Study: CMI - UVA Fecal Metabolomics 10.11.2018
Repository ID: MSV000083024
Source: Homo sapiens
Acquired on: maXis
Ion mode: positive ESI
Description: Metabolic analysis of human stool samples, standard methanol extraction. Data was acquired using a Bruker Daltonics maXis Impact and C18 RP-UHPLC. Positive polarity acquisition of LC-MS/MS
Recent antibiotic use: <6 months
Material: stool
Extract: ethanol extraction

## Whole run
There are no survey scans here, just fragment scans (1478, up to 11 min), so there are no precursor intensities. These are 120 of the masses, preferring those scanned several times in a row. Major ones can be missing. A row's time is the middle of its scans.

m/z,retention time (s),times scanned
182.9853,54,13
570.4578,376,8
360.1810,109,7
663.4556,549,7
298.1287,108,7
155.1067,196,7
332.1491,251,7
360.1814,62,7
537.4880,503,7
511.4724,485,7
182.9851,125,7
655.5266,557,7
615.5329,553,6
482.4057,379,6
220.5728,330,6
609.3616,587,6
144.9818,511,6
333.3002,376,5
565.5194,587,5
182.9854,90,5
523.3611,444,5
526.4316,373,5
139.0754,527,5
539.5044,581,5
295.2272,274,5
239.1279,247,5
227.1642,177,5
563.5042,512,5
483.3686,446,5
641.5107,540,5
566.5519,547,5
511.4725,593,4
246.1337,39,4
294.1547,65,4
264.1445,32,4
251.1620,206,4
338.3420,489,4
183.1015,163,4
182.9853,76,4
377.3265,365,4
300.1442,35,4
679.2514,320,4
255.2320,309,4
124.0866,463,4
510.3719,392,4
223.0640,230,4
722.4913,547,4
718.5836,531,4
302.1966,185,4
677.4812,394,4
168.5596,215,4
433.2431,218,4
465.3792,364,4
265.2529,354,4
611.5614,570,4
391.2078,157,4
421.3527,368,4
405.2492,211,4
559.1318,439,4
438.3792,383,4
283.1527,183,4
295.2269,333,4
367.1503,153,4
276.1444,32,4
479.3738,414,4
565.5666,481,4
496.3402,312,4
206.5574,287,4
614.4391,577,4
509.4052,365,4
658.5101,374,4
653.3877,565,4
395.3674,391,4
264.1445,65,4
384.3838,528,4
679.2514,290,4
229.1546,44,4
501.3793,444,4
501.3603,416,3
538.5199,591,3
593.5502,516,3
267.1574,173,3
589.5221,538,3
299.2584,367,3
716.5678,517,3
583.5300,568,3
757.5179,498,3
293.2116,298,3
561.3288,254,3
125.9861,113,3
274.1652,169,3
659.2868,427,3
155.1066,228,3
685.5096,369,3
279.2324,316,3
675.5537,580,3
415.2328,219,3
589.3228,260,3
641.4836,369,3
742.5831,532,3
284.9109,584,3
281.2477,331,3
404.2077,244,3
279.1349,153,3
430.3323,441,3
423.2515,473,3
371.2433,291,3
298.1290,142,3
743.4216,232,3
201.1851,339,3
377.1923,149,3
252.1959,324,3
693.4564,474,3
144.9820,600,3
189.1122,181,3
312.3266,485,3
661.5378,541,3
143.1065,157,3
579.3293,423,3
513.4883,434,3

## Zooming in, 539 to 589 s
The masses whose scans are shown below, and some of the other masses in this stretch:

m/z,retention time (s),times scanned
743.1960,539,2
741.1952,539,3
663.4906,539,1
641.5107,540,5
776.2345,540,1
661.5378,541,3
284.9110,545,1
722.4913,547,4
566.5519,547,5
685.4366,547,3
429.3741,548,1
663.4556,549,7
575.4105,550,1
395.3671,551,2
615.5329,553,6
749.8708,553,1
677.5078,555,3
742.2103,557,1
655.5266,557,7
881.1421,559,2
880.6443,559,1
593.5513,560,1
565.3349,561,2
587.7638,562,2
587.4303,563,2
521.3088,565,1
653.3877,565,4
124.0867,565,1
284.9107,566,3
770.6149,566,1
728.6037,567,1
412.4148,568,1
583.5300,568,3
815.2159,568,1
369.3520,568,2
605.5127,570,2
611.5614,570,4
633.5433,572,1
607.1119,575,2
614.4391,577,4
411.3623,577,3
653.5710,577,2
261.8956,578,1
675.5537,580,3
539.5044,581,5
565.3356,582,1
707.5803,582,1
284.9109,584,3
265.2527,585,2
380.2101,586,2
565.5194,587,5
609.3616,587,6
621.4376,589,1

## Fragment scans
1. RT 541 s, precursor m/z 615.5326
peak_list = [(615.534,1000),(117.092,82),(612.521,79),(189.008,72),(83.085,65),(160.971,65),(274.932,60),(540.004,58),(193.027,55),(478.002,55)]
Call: The ion is C38H72NaO4+. Another ion of the same compound would help confirm this.

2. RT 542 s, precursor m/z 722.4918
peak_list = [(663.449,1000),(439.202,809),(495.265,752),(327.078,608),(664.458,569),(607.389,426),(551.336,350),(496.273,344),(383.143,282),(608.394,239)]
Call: Tentative composition C44H69NO5P+.
Fragment ions:
607.389 C38H56O4P+ loss of C6H13NO
496.273 C30H41O4P+•
495.265 C30H40O4P+
439.202 C26H32O4P+
327.078 C18H16O4P+

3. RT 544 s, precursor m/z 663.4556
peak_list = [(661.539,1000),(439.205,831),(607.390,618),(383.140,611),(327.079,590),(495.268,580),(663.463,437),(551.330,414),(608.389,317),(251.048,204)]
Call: [M+H]+ of C42H63O4P, probably Tris(2,4-di-tert-butylphenyl)phosphate, CC(C)(C)c1ccc(OP(=O)(Oc2ccc(C(C)(C)C)cc2C(C)(C)C)Oc2ccc(C(C)(C)C)cc2C(C)(C)C)c(C(C)(C)C)c1.

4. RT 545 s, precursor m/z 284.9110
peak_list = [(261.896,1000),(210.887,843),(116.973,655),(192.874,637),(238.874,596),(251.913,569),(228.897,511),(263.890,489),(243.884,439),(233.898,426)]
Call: Likely inorganic or metal-containing ion.

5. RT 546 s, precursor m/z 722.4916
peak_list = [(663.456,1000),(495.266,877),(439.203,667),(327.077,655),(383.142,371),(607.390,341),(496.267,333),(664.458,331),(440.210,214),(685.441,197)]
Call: Tentative composition C44H69NO5P+.

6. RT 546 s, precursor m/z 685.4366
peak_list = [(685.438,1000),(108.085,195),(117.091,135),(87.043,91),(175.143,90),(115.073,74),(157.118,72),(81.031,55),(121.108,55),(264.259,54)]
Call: Elutes with scan 3, and together they fit one molecule, C42H63O4P, as [M+H]+ there and [M+Na]+ here. That would make the ion C42H63NaO4P+.

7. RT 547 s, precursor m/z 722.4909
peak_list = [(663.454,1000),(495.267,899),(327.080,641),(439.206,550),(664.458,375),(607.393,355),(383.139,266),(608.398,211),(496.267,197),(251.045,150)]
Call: Tentative composition C44H69NO5P+.
Fragment ions:
663.454 C42H64O4P+ loss of C2H5NO
608.398 C38H57O4P+•
495.267 C30H40O4P+
383.139 C22H24O4P+

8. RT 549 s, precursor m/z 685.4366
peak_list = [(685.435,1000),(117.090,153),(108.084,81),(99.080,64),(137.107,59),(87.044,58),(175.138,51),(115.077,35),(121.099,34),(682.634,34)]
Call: Appears at about the same time as scan 3, and the two masses fit one molecule, C42H63O4P, as [M+H]+ there and [M+Na]+ here. So this ion is probably C42H63NaO4P+.

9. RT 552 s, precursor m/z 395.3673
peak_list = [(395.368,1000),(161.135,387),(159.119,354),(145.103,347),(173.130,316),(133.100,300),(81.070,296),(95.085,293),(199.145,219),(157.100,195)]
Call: Tentative composition C29H47+. Some main peaks are unassigned, so the spectrum may be mixed.

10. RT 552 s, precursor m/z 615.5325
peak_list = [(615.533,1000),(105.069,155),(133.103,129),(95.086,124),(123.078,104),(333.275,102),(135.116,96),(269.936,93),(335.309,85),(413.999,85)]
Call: Tentative composition C40H71O4+. This scan alone may not settle the call.

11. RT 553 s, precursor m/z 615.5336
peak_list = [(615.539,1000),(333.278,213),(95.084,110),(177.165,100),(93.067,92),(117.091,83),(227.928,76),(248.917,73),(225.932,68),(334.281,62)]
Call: Small ions: 117.091 C6H13O2+.

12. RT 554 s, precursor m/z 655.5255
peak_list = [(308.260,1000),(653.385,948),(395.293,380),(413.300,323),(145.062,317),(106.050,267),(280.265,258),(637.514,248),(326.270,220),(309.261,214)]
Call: Tentative composition C37H71N2O7+. This scan alone may not settle the call.

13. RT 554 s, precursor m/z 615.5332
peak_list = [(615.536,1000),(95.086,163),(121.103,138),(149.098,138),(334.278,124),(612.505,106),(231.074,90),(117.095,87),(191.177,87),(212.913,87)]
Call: The ion is C40H71O4+. This scan alone may not settle the call.

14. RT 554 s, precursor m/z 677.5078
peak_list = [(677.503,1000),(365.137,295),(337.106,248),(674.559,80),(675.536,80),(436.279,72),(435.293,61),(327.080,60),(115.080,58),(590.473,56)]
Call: The ion is C37H70N2NaO7+. Another ion of the same compound would help confirm this.

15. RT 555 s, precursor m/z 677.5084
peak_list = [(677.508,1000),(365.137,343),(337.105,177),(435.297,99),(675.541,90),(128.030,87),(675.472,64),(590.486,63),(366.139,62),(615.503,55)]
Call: Tentative composition C37H70N2NaO7+. Another ion of the same compound would help confirm this.

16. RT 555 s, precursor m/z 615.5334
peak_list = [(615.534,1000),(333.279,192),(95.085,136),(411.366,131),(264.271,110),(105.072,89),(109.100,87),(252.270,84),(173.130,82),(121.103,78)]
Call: The ion is C40H71O4+. This scan alone may not settle the call.

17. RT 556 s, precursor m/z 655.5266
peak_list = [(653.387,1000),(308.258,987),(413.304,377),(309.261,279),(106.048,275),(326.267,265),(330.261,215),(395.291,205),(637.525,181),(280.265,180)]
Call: Tentative composition C37H71N2O7+. This scan alone may not settle the call.

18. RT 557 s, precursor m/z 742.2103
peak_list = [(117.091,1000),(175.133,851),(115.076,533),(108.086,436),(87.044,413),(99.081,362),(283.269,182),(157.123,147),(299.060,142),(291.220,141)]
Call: Small ions: 117.091 C6H13O2+, 115.076 C6H11O2+, 87.044 C4H7O2+.

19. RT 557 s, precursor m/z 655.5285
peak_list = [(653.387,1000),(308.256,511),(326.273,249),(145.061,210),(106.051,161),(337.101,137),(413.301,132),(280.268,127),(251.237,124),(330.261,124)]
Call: Tentative composition C37H71N2O7+. This scan alone may not settle the call.

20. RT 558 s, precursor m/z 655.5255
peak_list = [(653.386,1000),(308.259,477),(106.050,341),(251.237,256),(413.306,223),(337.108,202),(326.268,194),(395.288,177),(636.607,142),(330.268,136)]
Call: The ion is C37H71N2O7+.

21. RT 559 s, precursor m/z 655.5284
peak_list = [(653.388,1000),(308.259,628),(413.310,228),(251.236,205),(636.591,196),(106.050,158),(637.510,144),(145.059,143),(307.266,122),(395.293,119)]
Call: Tentative composition C37H71N2O7+. This scan alone may not settle the call.

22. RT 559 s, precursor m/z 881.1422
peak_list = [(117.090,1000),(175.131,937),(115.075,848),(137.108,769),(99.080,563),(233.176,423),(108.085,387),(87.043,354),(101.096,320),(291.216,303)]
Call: Small ions: 137.108 C8H13N2+, 115.075 C6H11O2+, 101.096 C6H13O+, 99.080 C6H11O+.

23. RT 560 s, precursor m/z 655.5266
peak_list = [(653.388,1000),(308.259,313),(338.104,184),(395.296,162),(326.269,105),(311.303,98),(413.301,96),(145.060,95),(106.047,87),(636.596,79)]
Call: Tentative composition C37H71N2O7+. Some main peaks are unassigned, so the spectrum may be mixed.

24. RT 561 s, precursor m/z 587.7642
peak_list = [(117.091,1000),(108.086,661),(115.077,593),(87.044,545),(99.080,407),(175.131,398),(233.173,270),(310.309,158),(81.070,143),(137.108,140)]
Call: Small ions: 137.108 C8H13N2+, 117.091 C6H13O2+, 99.080 C6H11O+, 87.044 C4H7O2+, 81.070 C6H9+.

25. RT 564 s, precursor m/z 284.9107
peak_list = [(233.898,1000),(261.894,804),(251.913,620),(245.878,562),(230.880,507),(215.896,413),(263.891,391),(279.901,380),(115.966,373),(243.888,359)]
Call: Likely inorganic or metal-containing ion.

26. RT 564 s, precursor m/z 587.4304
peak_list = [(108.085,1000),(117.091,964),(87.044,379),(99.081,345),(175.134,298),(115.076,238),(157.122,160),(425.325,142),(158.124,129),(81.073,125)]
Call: Small ions: 157.122 C9H17O2+, 117.091 C6H13O2+, 115.076 C6H11O2+, 99.081 C6H11O+, 87.044 C4H7O2+.

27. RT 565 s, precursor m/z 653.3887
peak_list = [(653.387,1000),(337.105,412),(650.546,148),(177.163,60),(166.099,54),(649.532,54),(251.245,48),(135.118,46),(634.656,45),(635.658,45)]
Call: Tentative composition C35H57O11+. This scan alone may not settle the call.

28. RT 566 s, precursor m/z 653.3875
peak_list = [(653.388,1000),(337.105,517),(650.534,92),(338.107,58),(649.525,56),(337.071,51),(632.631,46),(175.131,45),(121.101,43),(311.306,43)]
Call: Tentative composition C35H57O11+. This scan alone may not settle the call.

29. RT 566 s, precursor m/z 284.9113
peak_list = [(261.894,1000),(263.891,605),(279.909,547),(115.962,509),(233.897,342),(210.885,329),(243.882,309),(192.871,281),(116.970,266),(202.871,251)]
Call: Likely inorganic or metal-containing ion.

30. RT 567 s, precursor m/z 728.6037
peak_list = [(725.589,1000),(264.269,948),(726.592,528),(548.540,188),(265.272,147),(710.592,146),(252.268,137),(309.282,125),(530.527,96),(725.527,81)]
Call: HexCer 18:1;O2/18:0, C42H81NO8, [M+H]+; hexosylceramide by its class-specific fragments.
Fragment ions:
710.592 C42H80NO7+ loss of H2O
548.540 C36H70NO2+ loss of C6H12O6
264.269 C18H34N+
252.268 C17H34N+

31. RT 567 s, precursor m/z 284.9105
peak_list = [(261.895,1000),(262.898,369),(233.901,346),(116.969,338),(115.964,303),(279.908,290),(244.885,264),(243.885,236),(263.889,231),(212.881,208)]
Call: Likely inorganic or metal-containing ion.

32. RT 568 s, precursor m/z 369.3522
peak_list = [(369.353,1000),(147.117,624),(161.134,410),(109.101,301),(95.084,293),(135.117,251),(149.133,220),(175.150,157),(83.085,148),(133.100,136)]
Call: The ion is C27H45+. Likely class: Steroids and steroid derivatives.
Fragment ions:
369.353 C27H45+ precursor
149.133 C11H17+
147.117 C11H15+
135.117 C10H15+
109.101 C8H13+
83.085 C6H11+
Structure candidates, most likely first:
0.14 Cholestan-3-One, CC(C)CCCC(C)C1CCC2C3CCC4CC(=O)CCC4(C)C3CCC12C as [M+H-H2O]+
0.05 5-beta-cholestan-3-beta,6-beta-diol, CC(C)CCCC(C)C1CCC2C3CC(O)C4CC(O)CCC4(C)C3CCC12C as [M+H-2H2O]+
0.05 CC(C)CCCC(C)C1CCC2C3CCC4CC(O)CC(O)C4(C)C3CCC12C as [M+H-2H2O]+
0.03 5alpha-Hydroxycholesterol, CC(C)CCCC(C)C1CCC2C3CCC4(O)CC(O)CCC4(C)C3CCC12C as [M+H-2H2O]+
0.03 5beta-cholestane-3alpha,7alpha-diol, CC(C)CCCC(C)C1CCC2C3C(O)CC4CC(O)CCC4(C)C3CCC12C as [M+H-2H2O]+
0.70 not listed

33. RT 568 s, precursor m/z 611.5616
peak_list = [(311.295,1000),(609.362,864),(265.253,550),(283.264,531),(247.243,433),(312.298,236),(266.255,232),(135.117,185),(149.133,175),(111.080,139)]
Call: Tentative composition C38H75O5+. Another ion of the same compound would help confirm this.

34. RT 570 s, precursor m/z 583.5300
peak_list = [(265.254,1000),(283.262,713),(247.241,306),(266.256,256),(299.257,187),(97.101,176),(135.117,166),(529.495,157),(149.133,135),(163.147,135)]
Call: Likely formula C36H70O5 ([M+H]+, ion C36H71O5+). Likely class: Fatty Acyls.
Fragment ions:
299.257 C18H35O3+
283.262 C18H35O2+
247.241 C18H31+
163.147 C12H19+
149.133 C11H17+
135.117 C10H15+
97.101 C7H13+
Structure candidates for C36H70O5 [M+H]+, most likely first:
0.13 12-(12-hydroxyoctadecanoyloxy)octadecanoic acid, CCCCCCC(O)CCCCCCCCCCC(=O)OC(CCCCCC)CCCCCCCCCCC(=O)O
0.06 12-(7-hydroxyoctadecanoyloxy)octadecanoic acid, CCCCCCCCCCCC(O)CCCCCC(=O)OC(CCCCCC)CCCCCCCCCCC(=O)O
0.81 not listed

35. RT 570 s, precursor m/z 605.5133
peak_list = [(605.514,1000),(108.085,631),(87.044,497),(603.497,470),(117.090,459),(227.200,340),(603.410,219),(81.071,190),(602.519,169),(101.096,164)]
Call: Appears at about the same time as scan 34, and the two masses fit one molecule, C36H70O5, as [M+H]+ there and [M+Na]+ here. So this ion is probably C36H70NaO5+.

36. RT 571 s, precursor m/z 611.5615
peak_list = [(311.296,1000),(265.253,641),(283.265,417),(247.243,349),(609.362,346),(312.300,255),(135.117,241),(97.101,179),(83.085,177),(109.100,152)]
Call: The ion is C38H75O5+. Another ion of the same compound would help confirm this.

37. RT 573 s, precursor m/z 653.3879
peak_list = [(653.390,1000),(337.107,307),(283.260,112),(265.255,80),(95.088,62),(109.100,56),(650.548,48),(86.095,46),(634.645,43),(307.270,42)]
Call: Not annotated.

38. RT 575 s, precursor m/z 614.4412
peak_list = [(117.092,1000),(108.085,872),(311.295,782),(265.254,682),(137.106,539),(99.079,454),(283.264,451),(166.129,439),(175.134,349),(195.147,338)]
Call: No confident match or formula.

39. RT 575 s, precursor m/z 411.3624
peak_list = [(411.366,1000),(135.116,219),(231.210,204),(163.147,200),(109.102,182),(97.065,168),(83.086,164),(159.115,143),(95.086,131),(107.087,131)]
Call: Small ions: 135.116 C10H15+, 95.086 C7H11+.

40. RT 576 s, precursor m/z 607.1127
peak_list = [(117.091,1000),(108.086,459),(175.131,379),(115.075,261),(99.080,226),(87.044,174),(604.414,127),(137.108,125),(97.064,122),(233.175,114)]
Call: Small ions: 137.108 C8H13N2+, 117.091 C6H13O2+, 99.080 C6H11O+, 87.044 C4H7O2+.

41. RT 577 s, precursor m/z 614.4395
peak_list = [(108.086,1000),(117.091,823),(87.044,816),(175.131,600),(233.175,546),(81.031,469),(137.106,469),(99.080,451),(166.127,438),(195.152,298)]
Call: Small ions: 117.091 C6H13O2+, 99.080 C6H11O+, 87.044 C4H7O2+.

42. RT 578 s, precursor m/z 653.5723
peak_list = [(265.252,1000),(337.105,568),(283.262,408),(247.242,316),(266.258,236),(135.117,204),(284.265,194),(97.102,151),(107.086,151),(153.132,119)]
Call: Tentative composition C40H77O6+.
Fragment ions:
283.262 C18H35O2+
265.252 C18H33O+
247.242 C18H31+
135.117 C10H15+
107.086 C8H11+
97.102 C7H13+

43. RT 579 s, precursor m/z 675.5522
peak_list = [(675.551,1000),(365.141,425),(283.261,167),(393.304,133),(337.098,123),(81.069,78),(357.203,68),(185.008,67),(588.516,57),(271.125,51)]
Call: No annotation.

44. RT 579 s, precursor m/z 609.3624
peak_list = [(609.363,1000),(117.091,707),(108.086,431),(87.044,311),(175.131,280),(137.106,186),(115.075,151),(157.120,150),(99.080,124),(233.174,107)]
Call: Small ions: 117.091 C6H13O2+, 87.044 C4H7O2+.

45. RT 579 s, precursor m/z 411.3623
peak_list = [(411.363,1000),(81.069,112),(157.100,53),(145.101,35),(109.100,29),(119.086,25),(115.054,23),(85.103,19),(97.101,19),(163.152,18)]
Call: Tentative composition C29H47O+. Likely class: Steroids and steroid derivatives.
Fragment ions:
411.363 C29H47O+ precursor
157.100 C12H13+
145.101 C11H13+
119.086 C9H11+
115.054 C9H7+
97.101 C7H13+
81.069 C6H9+

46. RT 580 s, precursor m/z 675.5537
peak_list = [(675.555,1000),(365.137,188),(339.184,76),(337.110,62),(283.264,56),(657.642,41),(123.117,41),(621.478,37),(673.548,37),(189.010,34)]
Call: Tentative composition C40H76NaO6+. Another ion of the same compound would help confirm this.

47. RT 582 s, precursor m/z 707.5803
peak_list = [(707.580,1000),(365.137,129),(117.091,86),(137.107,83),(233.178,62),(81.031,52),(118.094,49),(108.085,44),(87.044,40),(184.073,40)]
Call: Small ions: 137.107 C8H13N2+, 117.091 C6H13O2+, 87.044 C4H7O2+.

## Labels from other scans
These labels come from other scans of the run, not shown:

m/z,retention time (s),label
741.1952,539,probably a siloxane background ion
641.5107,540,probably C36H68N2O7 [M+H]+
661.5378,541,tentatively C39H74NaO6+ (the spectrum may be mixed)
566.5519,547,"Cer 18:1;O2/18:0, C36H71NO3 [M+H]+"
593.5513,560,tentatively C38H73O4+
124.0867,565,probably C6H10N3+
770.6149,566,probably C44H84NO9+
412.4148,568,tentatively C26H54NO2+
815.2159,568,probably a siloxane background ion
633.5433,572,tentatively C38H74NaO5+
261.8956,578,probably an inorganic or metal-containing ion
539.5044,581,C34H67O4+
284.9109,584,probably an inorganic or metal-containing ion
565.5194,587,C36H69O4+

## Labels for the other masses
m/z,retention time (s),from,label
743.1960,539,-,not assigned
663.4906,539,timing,probably [M+Na]+ of the molecule that gives 641.5107 (C36H68N2O7)
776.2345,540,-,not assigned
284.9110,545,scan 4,probably an inorganic or metal-containing ion
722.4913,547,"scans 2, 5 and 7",tentatively C44H69NO5P+
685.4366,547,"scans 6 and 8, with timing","probably [M+Na]+ of the molecule that gives 663.4556 (likely Tris(2,4-di-tert-butylphenyl)phosphate), usually a lab contaminant"
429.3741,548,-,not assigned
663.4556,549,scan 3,"likely Tris(2,4-di-tert-butylphenyl)phosphate, C42H63O4P [M+H]+, usually a lab contaminant"
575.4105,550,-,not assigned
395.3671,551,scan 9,tentatively C29H47+ (the spectrum may be mixed)
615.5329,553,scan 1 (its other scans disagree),probably C38H72NaO4+
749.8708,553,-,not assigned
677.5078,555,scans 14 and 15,probably C37H70N2NaO7+
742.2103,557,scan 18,not assigned
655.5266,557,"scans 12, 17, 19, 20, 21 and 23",tentatively C37H71N2O7+
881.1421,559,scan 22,not assigned
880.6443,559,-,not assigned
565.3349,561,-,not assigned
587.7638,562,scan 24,not assigned
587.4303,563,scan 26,not assigned
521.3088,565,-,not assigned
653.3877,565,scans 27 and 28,tentatively C35H57O11+
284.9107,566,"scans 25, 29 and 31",probably an inorganic or metal-containing ion
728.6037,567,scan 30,"HexCer 18:1;O2/18:0, C42H81NO8 [M+H]+"
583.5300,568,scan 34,probably C36H70O5 [M+H]+
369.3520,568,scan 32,C27H45+
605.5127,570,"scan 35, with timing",probably [M+Na]+ of the molecule that gives 583.5300 (C36H70O5)
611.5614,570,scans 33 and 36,tentatively C38H75O5+
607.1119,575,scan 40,not assigned
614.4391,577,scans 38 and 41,not assigned
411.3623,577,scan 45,tentatively C29H47O+
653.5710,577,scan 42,tentatively C40H77O6+
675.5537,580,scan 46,tentatively C40H76NaO6+
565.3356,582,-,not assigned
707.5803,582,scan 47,not assigned
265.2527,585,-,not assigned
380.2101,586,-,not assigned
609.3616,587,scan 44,not assigned
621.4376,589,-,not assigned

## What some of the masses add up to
- At 540 s, 2 masses probably come from one molecule, C36H68N2O7: 641.5107 [M+H]+ and 663.4906 [M+Na]+.
- At 549 s, 2 masses probably come from one molecule, likely Tris(2,4-di-tert-butylphenyl)phosphate (C42H63O4P), usually a lab contaminant: 663.4556 [M+H]+ and 685.4366 [M+Na]+.
- At 568 s, 2 masses probably come from one molecule, C36H70O5: 583.5300 [M+H]+ and 605.5127 [M+Na]+.